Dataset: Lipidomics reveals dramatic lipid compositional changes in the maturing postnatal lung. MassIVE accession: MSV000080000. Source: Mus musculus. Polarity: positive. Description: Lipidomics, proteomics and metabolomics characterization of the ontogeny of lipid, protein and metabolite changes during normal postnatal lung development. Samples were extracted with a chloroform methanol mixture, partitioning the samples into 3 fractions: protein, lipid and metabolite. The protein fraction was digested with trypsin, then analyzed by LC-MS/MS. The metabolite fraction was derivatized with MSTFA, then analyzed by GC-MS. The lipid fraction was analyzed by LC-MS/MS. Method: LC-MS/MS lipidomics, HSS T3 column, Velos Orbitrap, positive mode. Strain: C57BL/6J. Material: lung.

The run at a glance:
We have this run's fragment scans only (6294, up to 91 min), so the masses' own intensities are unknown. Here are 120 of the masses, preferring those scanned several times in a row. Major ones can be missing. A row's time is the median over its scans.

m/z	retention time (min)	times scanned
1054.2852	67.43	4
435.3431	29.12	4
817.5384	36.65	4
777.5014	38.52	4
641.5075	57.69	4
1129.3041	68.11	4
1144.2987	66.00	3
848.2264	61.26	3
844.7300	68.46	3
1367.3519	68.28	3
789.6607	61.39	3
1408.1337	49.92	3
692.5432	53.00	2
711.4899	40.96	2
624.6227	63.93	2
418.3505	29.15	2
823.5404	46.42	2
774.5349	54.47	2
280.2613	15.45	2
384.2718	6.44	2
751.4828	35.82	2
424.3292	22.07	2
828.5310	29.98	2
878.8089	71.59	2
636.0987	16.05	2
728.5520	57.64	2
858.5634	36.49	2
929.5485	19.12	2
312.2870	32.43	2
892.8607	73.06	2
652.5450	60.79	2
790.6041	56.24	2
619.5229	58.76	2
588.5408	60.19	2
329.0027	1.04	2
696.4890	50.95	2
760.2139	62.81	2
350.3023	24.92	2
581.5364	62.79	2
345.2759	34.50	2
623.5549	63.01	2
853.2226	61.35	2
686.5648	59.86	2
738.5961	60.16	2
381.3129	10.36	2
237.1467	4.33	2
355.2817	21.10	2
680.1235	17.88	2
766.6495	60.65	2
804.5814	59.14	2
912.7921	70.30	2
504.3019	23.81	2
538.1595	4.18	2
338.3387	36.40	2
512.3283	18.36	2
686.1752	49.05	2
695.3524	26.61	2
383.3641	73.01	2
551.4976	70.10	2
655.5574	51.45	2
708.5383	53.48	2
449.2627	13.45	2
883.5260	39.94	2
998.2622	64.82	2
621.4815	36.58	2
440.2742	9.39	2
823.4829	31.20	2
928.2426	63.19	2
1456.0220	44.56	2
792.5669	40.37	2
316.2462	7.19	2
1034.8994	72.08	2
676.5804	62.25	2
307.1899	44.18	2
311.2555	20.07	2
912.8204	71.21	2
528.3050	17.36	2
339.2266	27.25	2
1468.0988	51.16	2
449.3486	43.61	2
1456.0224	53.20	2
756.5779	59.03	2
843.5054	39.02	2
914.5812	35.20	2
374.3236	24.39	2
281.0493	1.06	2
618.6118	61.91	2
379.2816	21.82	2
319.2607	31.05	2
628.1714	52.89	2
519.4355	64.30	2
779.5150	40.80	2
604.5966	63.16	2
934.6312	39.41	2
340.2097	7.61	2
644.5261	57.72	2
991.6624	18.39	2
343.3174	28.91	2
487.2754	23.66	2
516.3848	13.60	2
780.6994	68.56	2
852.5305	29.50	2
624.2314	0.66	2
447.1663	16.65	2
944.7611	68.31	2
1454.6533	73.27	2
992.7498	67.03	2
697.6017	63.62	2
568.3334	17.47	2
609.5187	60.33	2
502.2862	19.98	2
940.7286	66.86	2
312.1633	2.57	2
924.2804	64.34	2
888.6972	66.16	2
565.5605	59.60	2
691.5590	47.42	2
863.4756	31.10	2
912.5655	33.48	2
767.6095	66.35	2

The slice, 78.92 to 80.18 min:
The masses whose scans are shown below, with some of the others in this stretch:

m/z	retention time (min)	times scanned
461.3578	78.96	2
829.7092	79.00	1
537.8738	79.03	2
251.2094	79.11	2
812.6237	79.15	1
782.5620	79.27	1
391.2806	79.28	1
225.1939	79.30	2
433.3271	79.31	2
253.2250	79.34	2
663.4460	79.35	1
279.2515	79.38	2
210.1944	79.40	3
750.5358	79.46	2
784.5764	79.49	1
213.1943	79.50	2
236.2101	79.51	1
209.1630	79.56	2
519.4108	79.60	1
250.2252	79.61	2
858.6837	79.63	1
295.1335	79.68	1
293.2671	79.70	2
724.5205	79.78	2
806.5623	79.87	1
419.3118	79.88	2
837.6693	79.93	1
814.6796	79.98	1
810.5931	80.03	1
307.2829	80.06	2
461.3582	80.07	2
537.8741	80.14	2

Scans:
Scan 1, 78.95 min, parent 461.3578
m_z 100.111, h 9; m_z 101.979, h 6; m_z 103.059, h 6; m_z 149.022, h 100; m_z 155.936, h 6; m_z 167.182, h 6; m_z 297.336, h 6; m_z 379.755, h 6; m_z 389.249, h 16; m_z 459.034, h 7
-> Likely formula C29H48O4 ([M+H]+, ion C29H49O4+). Likely class: Benzene and substituted derivatives.
Candidates for C29H48O4 [M+H]+, with the chance of each:
1-O-decyl 2-O-undecyl benzene-1,2-dicarboxylate, CCCCCCCCCCCOC(=O)c1ccccc1C(=O)OCCCCCCCCCC: 0.20
2-henicosoxycarbonylbenzoic acid, CCCCCCCCCCCCCCCCCCCCCOC(=O)c1ccccc1C(=O)O: 0.07
not listed: 0.73
Peaks:
m/z 149.022 C8H5O3+

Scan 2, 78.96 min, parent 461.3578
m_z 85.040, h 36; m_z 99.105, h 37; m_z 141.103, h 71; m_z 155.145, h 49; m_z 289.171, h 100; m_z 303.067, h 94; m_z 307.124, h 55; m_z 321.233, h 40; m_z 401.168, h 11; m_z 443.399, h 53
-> Best ion formula, uncertain: C29H49O4+. This scan alone may not settle the call. Some main peaks are unassigned, so the spectrum may be mixed.

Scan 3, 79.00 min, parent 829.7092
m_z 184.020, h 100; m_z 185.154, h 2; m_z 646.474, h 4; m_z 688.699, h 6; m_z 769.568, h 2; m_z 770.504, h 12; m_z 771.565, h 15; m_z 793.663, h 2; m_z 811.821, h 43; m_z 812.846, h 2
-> Best ion formula, uncertain: C48H98N2O6P+.

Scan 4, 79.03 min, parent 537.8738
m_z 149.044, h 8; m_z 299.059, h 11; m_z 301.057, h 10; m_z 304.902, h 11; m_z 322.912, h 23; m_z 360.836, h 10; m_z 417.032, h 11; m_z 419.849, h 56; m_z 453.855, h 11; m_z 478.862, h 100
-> Reads as inorganic or metal-containing ion.

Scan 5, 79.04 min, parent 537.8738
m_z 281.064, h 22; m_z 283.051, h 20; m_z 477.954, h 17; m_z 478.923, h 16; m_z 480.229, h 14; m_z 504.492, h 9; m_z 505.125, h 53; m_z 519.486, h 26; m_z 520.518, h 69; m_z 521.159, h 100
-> Reads as inorganic or metal-containing ion. This scan alone may not settle the call.

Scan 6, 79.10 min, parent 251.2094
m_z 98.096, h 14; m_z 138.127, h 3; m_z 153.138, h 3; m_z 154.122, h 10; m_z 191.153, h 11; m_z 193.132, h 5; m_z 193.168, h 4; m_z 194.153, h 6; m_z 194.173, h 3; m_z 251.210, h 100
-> Formula C15H26N2O ([M+H]+), rings plus double bonds: 4. No structure assigned.
Peaks:
m/z 98.096 C6H12N+
m/z 138.127 C9H16N+
m/z 153.138 C9H17N2+ (C6H10O lost)
m/z 154.122 C9H16NO+ (C6H11N lost)
m/z 191.153 C12H19N2+ (C3H8O lost)
m/z 193.132 C11H17N2O+ (C4H10 lost)
m/z 193.168 C12H21N2+ (C3H6O lost)
m/z 194.153 C12H20NO+ (C3H7N lost)
m/z 251.210 C15H27N2O+ precursor

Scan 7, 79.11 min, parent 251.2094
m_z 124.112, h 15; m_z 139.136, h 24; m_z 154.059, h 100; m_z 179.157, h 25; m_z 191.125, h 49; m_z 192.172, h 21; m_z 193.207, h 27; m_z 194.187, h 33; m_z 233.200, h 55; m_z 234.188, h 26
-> Best ion formula, uncertain: C15H27N2O+. Some main peaks are unassigned, so the spectrum may be mixed.

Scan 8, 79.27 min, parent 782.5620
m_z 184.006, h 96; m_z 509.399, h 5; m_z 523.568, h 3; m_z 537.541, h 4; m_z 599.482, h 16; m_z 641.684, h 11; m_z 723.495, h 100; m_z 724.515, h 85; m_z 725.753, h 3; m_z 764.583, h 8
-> Best ion formula, uncertain: C44H81NO8P+. This scan alone may not settle the call.

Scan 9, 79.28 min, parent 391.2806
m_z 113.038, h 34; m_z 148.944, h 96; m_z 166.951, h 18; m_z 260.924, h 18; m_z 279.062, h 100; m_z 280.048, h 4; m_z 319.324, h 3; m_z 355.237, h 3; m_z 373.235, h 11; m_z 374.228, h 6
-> Best ion formula, uncertain: C24H39O4+. Some main peaks are unassigned, so the spectrum may be mixed.

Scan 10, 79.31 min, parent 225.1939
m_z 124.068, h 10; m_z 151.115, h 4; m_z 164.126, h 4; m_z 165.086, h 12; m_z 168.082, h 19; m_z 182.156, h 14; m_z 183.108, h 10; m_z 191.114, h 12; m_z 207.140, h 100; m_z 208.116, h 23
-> The ion is C13H25N2O+. This scan alone may not settle the call. Some main peaks are unassigned, so the spectrum may be mixed.

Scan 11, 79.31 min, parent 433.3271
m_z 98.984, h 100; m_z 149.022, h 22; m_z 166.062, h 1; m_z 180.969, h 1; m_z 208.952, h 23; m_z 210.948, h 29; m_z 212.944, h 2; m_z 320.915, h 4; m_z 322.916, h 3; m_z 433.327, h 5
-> Best ion formula, uncertain: C27H45O4+. This scan alone may not settle the call. Some main peaks are unassigned, so the spectrum may be mixed.

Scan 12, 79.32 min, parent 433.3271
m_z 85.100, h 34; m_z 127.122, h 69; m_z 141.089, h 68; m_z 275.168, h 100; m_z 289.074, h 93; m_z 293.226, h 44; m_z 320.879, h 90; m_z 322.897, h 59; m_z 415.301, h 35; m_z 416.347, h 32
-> Best ion formula, uncertain: C27H45O4+. This scan alone may not settle the call. Some main peaks are unassigned, so the spectrum may be mixed.

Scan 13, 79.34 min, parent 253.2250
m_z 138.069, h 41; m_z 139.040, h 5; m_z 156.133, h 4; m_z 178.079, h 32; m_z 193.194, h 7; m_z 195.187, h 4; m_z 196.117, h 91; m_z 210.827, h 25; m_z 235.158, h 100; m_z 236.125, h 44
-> The ion is C15H29N2O+. This scan alone may not settle the call. Some main peaks are unassigned, so the spectrum may be mixed.

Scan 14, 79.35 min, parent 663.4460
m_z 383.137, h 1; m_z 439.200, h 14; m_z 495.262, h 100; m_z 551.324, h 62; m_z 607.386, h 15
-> Likely Tris(2,4-di-tert-butylphenyl)phosphate, CC(C)(C)c1ccc(OP(=O)(Oc2ccc(C(C)(C)C)cc2C(C)(C)C)Oc2ccc(C(C)(C)C)cc2C(C)(C)C)c(C(C)(C)C)c1 or a close isomer (C42H63O4P, [M+H]+). Likely class: Organic phosphoric acids and derivatives.
Candidates for C42H63O4P [M+H]+, with the chance of each:
Tris(2,4-di-tert-butylphenyl)phosphate, CC(C)(C)c1ccc(OP(=O)(Oc2ccc(C(C)(C)C)cc2C(C)(C)C)Oc2ccc(C(C)(C)C)cc2C(C)(C)C)c(C(C)(C)C)c1: 0.40
tris(3,5-ditert-butylphenyl) phosphate, CC(C)(C)c1cc(OP(=O)(Oc2cc(C(C)(C)C)cc(C(C)(C)C)c2)Oc2cc(C(C)(C)C)cc(C(C)(C)C)c2)cc(C(C)(C)C)c1: 0.04
not listed: 0.56
Peaks:
m/z 439.200 C26H32O4P+
m/z 495.262 C30H40O4P+
m/z 551.324 C34H48O4P+
m/z 607.386 C38H56O4P+ (C4H8 lost)

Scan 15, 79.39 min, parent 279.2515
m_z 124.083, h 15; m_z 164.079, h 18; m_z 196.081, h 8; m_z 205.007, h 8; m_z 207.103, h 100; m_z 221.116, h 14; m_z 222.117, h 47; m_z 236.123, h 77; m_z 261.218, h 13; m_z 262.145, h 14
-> Best ion formula, uncertain: C16H31N4+. This scan alone may not settle the call. Some main peaks are unassigned, so the spectrum may be mixed.

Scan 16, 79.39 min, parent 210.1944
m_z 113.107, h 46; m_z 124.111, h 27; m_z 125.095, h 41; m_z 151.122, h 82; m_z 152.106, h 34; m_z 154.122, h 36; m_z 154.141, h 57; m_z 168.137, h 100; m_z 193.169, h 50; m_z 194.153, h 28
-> The ion is C12H24N3+. This scan alone may not settle the call.

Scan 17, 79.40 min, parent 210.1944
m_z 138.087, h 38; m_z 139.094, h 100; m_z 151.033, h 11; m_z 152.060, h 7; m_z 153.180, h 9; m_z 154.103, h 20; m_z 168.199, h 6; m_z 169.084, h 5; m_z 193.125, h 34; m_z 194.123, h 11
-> The ion is C12H24N3+. This scan alone may not settle the call. Some main peaks are unassigned, so the spectrum may be mixed.

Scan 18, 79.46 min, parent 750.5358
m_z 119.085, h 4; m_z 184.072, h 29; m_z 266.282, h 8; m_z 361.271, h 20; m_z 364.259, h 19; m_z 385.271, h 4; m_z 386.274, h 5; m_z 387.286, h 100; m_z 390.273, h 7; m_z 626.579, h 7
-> The ion is C43H77NO7P+. Likely class: Glycerophospholipids.
Peaks:
m/z 119.085 C9H11+
m/z 184.072 C5H15NO4P+
m/z 266.282 C18H36N+
m/z 361.271 C23H37O3+
m/z 364.259 C18H39NO4P+
m/z 385.271 C25H37O3+
m/z 387.286 C25H39O3+
m/z 390.273 C20H41NO4P+

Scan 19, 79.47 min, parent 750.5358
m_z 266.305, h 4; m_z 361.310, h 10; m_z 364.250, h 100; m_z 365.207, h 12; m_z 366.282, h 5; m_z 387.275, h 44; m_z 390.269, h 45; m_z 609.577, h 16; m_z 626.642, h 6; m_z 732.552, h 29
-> Best ion formula, uncertain: C43H77NO7P+.
Peaks:
m/z 365.207 C17H34O6P+
m/z 387.275 C24H37NO3+•

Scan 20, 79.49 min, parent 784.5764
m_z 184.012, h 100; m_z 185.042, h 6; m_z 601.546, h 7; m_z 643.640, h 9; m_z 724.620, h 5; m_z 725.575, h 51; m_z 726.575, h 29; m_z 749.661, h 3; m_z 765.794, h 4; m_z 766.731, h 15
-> Tentatively the lipid PC 34:0 (C42H84NO8P, [M+Na]+). Another ion of the same compound would help confirm this.
Peaks:
m/z 184.012 C5H8NNaO3P+
m/z 185.042 C6H10NaO5+

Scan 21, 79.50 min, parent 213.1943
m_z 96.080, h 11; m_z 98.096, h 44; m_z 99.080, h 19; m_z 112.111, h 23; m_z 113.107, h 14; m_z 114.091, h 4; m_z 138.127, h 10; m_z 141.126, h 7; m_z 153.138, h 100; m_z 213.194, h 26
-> Likely formula C12H24N2O ([M+H]+, ion C12H25N2O+).
Peaks:
m/z 96.080 C6H10N+
m/z 98.096 C6H12N+
m/z 99.080 C6H11O+
m/z 112.111 C7H14N+
m/z 113.107 C6H13N2+
m/z 138.127 C9H16N+ (C3H9NO lost)
m/z 141.126 C9H17O+ (C3H8N2 lost)
m/z 153.138 C9H17N2+ (C3H8O lost)
m/z 213.194 C12H25N2O+ precursor

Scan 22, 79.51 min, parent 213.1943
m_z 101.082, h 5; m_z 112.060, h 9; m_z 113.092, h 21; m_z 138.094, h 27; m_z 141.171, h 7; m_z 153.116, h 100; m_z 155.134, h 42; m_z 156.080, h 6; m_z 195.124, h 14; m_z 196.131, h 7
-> Best ion formula, uncertain: C12H25N2O+. This scan alone may not settle the call. Some main peaks are unassigned, so the spectrum may be mixed.

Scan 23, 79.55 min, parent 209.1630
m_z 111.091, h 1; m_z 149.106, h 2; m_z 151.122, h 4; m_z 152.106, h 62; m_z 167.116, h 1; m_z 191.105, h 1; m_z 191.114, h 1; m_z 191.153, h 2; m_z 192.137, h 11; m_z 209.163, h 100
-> Likely formula C12H20N2O ([M+H]+, ion C12H21N2O+).
Peaks:
m/z 151.122 C9H15N2+ (C3H6O lost)
m/z 152.106 C9H14NO+ (C3H7N lost)
m/z 192.137 C12H18NO+ (NH3 lost)
m/z 209.163 C12H21N2O+ precursor

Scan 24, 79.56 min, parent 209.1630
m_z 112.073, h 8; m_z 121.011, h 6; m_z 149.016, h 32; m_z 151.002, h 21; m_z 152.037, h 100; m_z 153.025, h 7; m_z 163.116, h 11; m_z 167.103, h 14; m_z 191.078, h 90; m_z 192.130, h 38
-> The ion is C12H21N2O+. This scan alone may not settle the call. Some main peaks are unassigned, so the spectrum may be mixed.

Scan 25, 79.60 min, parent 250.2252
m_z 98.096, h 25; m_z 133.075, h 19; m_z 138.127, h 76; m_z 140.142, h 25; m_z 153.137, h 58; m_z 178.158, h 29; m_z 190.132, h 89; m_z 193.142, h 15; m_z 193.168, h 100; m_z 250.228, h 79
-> Low-mass fragments fit 153.137 C9H17N2+, 140.142 C9H18N+, 138.127 C9H16N+, 98.096 C6H12N+. No confident formula. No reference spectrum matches.

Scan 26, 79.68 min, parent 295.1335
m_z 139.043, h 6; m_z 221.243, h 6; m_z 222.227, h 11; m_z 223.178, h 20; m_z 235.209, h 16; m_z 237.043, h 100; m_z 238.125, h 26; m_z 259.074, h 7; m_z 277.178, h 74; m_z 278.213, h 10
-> Reads as siloxane background ion. This scan alone may not settle the call.

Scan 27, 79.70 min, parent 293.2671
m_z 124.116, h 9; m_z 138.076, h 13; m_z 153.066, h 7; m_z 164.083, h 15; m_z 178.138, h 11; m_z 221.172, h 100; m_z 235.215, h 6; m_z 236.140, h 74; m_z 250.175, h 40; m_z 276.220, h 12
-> The ion is C17H33N4+. This scan alone may not settle the call. Some main peaks are unassigned, so the spectrum may be mixed.

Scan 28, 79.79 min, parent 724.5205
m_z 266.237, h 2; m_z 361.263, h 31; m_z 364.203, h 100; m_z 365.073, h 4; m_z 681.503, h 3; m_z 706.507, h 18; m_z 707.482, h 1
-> The ion is C41H75NO7P+. This scan alone may not settle the call.

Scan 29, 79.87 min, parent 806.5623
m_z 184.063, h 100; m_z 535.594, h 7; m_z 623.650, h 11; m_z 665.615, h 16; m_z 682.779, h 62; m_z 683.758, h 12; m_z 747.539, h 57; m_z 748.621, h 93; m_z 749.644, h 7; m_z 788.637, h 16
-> Best ion formula, uncertain: C46H81NO8P+.

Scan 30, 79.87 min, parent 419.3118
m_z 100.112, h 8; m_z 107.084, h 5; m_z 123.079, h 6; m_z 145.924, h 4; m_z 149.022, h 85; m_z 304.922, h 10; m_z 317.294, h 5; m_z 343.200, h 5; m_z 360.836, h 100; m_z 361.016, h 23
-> Best ion formula, uncertain: C26H43O4+.

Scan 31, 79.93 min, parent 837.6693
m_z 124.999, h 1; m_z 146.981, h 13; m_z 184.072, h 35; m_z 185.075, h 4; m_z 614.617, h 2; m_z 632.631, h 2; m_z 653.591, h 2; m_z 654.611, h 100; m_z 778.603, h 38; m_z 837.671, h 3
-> Likely the lipid SM 42:1;O2 (C47H95N2O6P, [M+Na]+).
Peaks:
m/z 146.981 C2H5NaO4P+
m/z 654.611 C42H81NNaO2+
m/z 778.603 C44H86NNaO6P+ (C3H9N lost)
m/z 837.671 C47H95N2NaO6P+ precursor

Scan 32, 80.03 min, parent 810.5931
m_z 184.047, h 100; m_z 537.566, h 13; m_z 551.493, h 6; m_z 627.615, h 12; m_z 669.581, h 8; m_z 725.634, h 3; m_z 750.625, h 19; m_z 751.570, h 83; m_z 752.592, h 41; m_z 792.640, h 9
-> Best ion formula, uncertain: C46H85NO8P+.

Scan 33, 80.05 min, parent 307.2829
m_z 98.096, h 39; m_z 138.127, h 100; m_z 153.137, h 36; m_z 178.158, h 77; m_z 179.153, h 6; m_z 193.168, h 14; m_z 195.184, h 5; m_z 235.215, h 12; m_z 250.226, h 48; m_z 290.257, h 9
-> Likely formula C18H34N4 ([M+H]+, ion C18H35N4+).
Candidates for C18H34N4 [M+H]+, with the chance of each:
CC1(C)CC(=NN=C2CC(C)(C)NC(C)(C)C2)CC(C)(C)N1: 0.22
CCC1CC(=NN=C2CC(C)(C)NC(C)(C)C2)CC(C)(C)N1: 0.09
not listed: 0.69
Peaks:
m/z 98.096 C6H12N+
m/z 138.127 C9H16N+
m/z 153.137 C9H17N2+
m/z 178.158 C12H20N+
m/z 179.153 C11H19N2+
m/z 193.168 C12H21N2+
m/z 195.184 C12H23N2+
m/z 235.215 C15H27N2+ (C3H8N2 lost)
m/z 250.226 C15H28N3+ (C3H7N lost)
m/z 290.257 C18H32N3+ (NH3 lost)

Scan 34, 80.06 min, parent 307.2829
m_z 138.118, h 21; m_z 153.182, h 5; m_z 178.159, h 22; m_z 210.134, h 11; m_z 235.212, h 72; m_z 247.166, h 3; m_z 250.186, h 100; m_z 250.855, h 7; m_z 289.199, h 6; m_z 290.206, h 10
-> The ion is C18H35N4+. This scan alone may not settle the call. Some main peaks are unassigned, so the spectrum may be mixed.

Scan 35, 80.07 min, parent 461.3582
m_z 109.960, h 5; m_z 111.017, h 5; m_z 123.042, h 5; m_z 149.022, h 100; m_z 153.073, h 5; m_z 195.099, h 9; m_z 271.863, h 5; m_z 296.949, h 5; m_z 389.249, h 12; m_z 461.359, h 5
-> Likely formula C29H48O4 ([M+H]+, ion C29H49O4+). Likely class: Benzene and substituted derivatives.
Candidates for C29H48O4 [M+H]+, with the chance of each:
1-O-decyl 2-O-undecyl benzene-1,2-dicarboxylate, CCCCCCCCCCCOC(=O)c1ccccc1C(=O)OCCCCCCCCCC: 0.20
2-henicosoxycarbonylbenzoic acid, CCCCCCCCCCCCCCCCCCCCCOC(=O)c1ccccc1C(=O)O: 0.07
not listed: 0.73
Peaks:
m/z 149.022 C8H5O3+
m/z 461.359 C29H49O4+ precursor

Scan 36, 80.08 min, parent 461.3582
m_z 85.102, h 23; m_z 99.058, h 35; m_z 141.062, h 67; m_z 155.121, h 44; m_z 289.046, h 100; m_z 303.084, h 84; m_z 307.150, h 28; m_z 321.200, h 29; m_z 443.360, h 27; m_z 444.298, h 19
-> Best ion formula, uncertain: C29H49O4+. This scan alone may not settle the call. Some main peaks are unassigned, so the spectrum may be mixed.

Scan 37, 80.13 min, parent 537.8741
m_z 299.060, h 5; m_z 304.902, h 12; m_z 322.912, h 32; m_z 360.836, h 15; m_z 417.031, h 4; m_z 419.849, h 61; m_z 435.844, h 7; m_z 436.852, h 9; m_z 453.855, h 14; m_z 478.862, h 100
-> Reads as inorganic or metal-containing ion.

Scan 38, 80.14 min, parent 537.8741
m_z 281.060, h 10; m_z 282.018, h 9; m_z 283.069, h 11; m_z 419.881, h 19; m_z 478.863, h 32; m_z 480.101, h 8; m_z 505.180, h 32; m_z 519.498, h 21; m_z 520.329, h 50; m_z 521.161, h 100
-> Reads as inorganic or metal-containing ion. This scan alone may not settle the call.

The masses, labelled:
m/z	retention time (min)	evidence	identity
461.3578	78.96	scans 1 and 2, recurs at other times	probably C29H48O4 [M+H]+ (perhaps background, or a peak's tail)
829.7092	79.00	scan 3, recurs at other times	tentatively C48H98N2O6P+ (perhaps background, or a peak's tail)
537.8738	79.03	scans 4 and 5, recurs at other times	probably an inorganic or metal-containing ion (perhaps background, or a peak's tail)
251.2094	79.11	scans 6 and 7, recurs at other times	probably C15H26N2O [M+H]+ (perhaps background, or a peak's tail)
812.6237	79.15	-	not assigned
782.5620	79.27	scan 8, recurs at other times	tentatively C44H81NO8P+ (perhaps background, or a peak's tail)
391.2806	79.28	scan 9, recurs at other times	tentatively C24H39O4+ (the spectrum may be mixed) (perhaps background, or a peak's tail)
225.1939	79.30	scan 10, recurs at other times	probably C13H25N2O+ (the spectrum may be mixed) (perhaps background, or a peak's tail)
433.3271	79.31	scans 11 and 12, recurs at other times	tentatively C27H45O4+ (the spectrum may be mixed) (perhaps background, or a peak's tail)
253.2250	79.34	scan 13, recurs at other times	probably C15H29N2O+ (the spectrum may be mixed) (perhaps background, or a peak's tail)
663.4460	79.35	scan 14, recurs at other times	likely Tris(2,4-di-tert-butylphenyl)phosphate or an isomer, C42H63O4P [M+H]+, usually a lab contaminant (perhaps background, or a peak's tail)
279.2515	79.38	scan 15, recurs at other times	tentatively C16H31N4+ (the spectrum may be mixed) (perhaps background, or a peak's tail)
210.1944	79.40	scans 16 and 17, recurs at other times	probably C12H24N3+ (perhaps background, or a peak's tail)
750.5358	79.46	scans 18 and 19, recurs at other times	C43H77NO7P+ (perhaps background, or a peak's tail)
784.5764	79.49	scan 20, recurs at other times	tentatively PC 34:0, C42H84NO8P [M+Na]+ (perhaps background, or a peak's tail)
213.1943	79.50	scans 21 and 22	probably C12H24N2O [M+H]+
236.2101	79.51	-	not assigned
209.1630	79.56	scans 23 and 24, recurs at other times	probably C12H20N2O [M+H]+ (perhaps background, or a peak's tail)
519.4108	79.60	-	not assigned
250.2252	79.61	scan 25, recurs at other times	not assigned (perhaps background, or a peak's tail)
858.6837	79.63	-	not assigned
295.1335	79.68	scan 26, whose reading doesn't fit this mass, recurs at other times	not assigned (perhaps background, or a peak's tail)
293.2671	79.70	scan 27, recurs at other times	probably C17H33N4+ (the spectrum may be mixed) (perhaps background, or a peak's tail)
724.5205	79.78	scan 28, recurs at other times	probably C41H75NO7P+ (perhaps background, or a peak's tail)
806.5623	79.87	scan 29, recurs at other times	tentatively C46H81NO8P+ (perhaps background, or a peak's tail)
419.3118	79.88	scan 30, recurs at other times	tentatively C26H43O4+ (perhaps background, or a peak's tail)
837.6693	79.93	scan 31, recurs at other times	likely SM 42:1;O2, C47H95N2O6P [M+Na]+ (perhaps background, or a peak's tail)
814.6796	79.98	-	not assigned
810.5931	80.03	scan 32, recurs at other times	tentatively C46H85NO8P+ (perhaps background, or a peak's tail)
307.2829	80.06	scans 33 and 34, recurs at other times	probably C18H34N4 [M+H]+ (perhaps background, or a peak's tail)
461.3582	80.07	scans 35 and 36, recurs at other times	probably C29H48O4 [M+H]+ (perhaps background, or a peak's tail)
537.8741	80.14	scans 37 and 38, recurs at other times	probably an inorganic or metal-containing ion (perhaps background, or a peak's tail)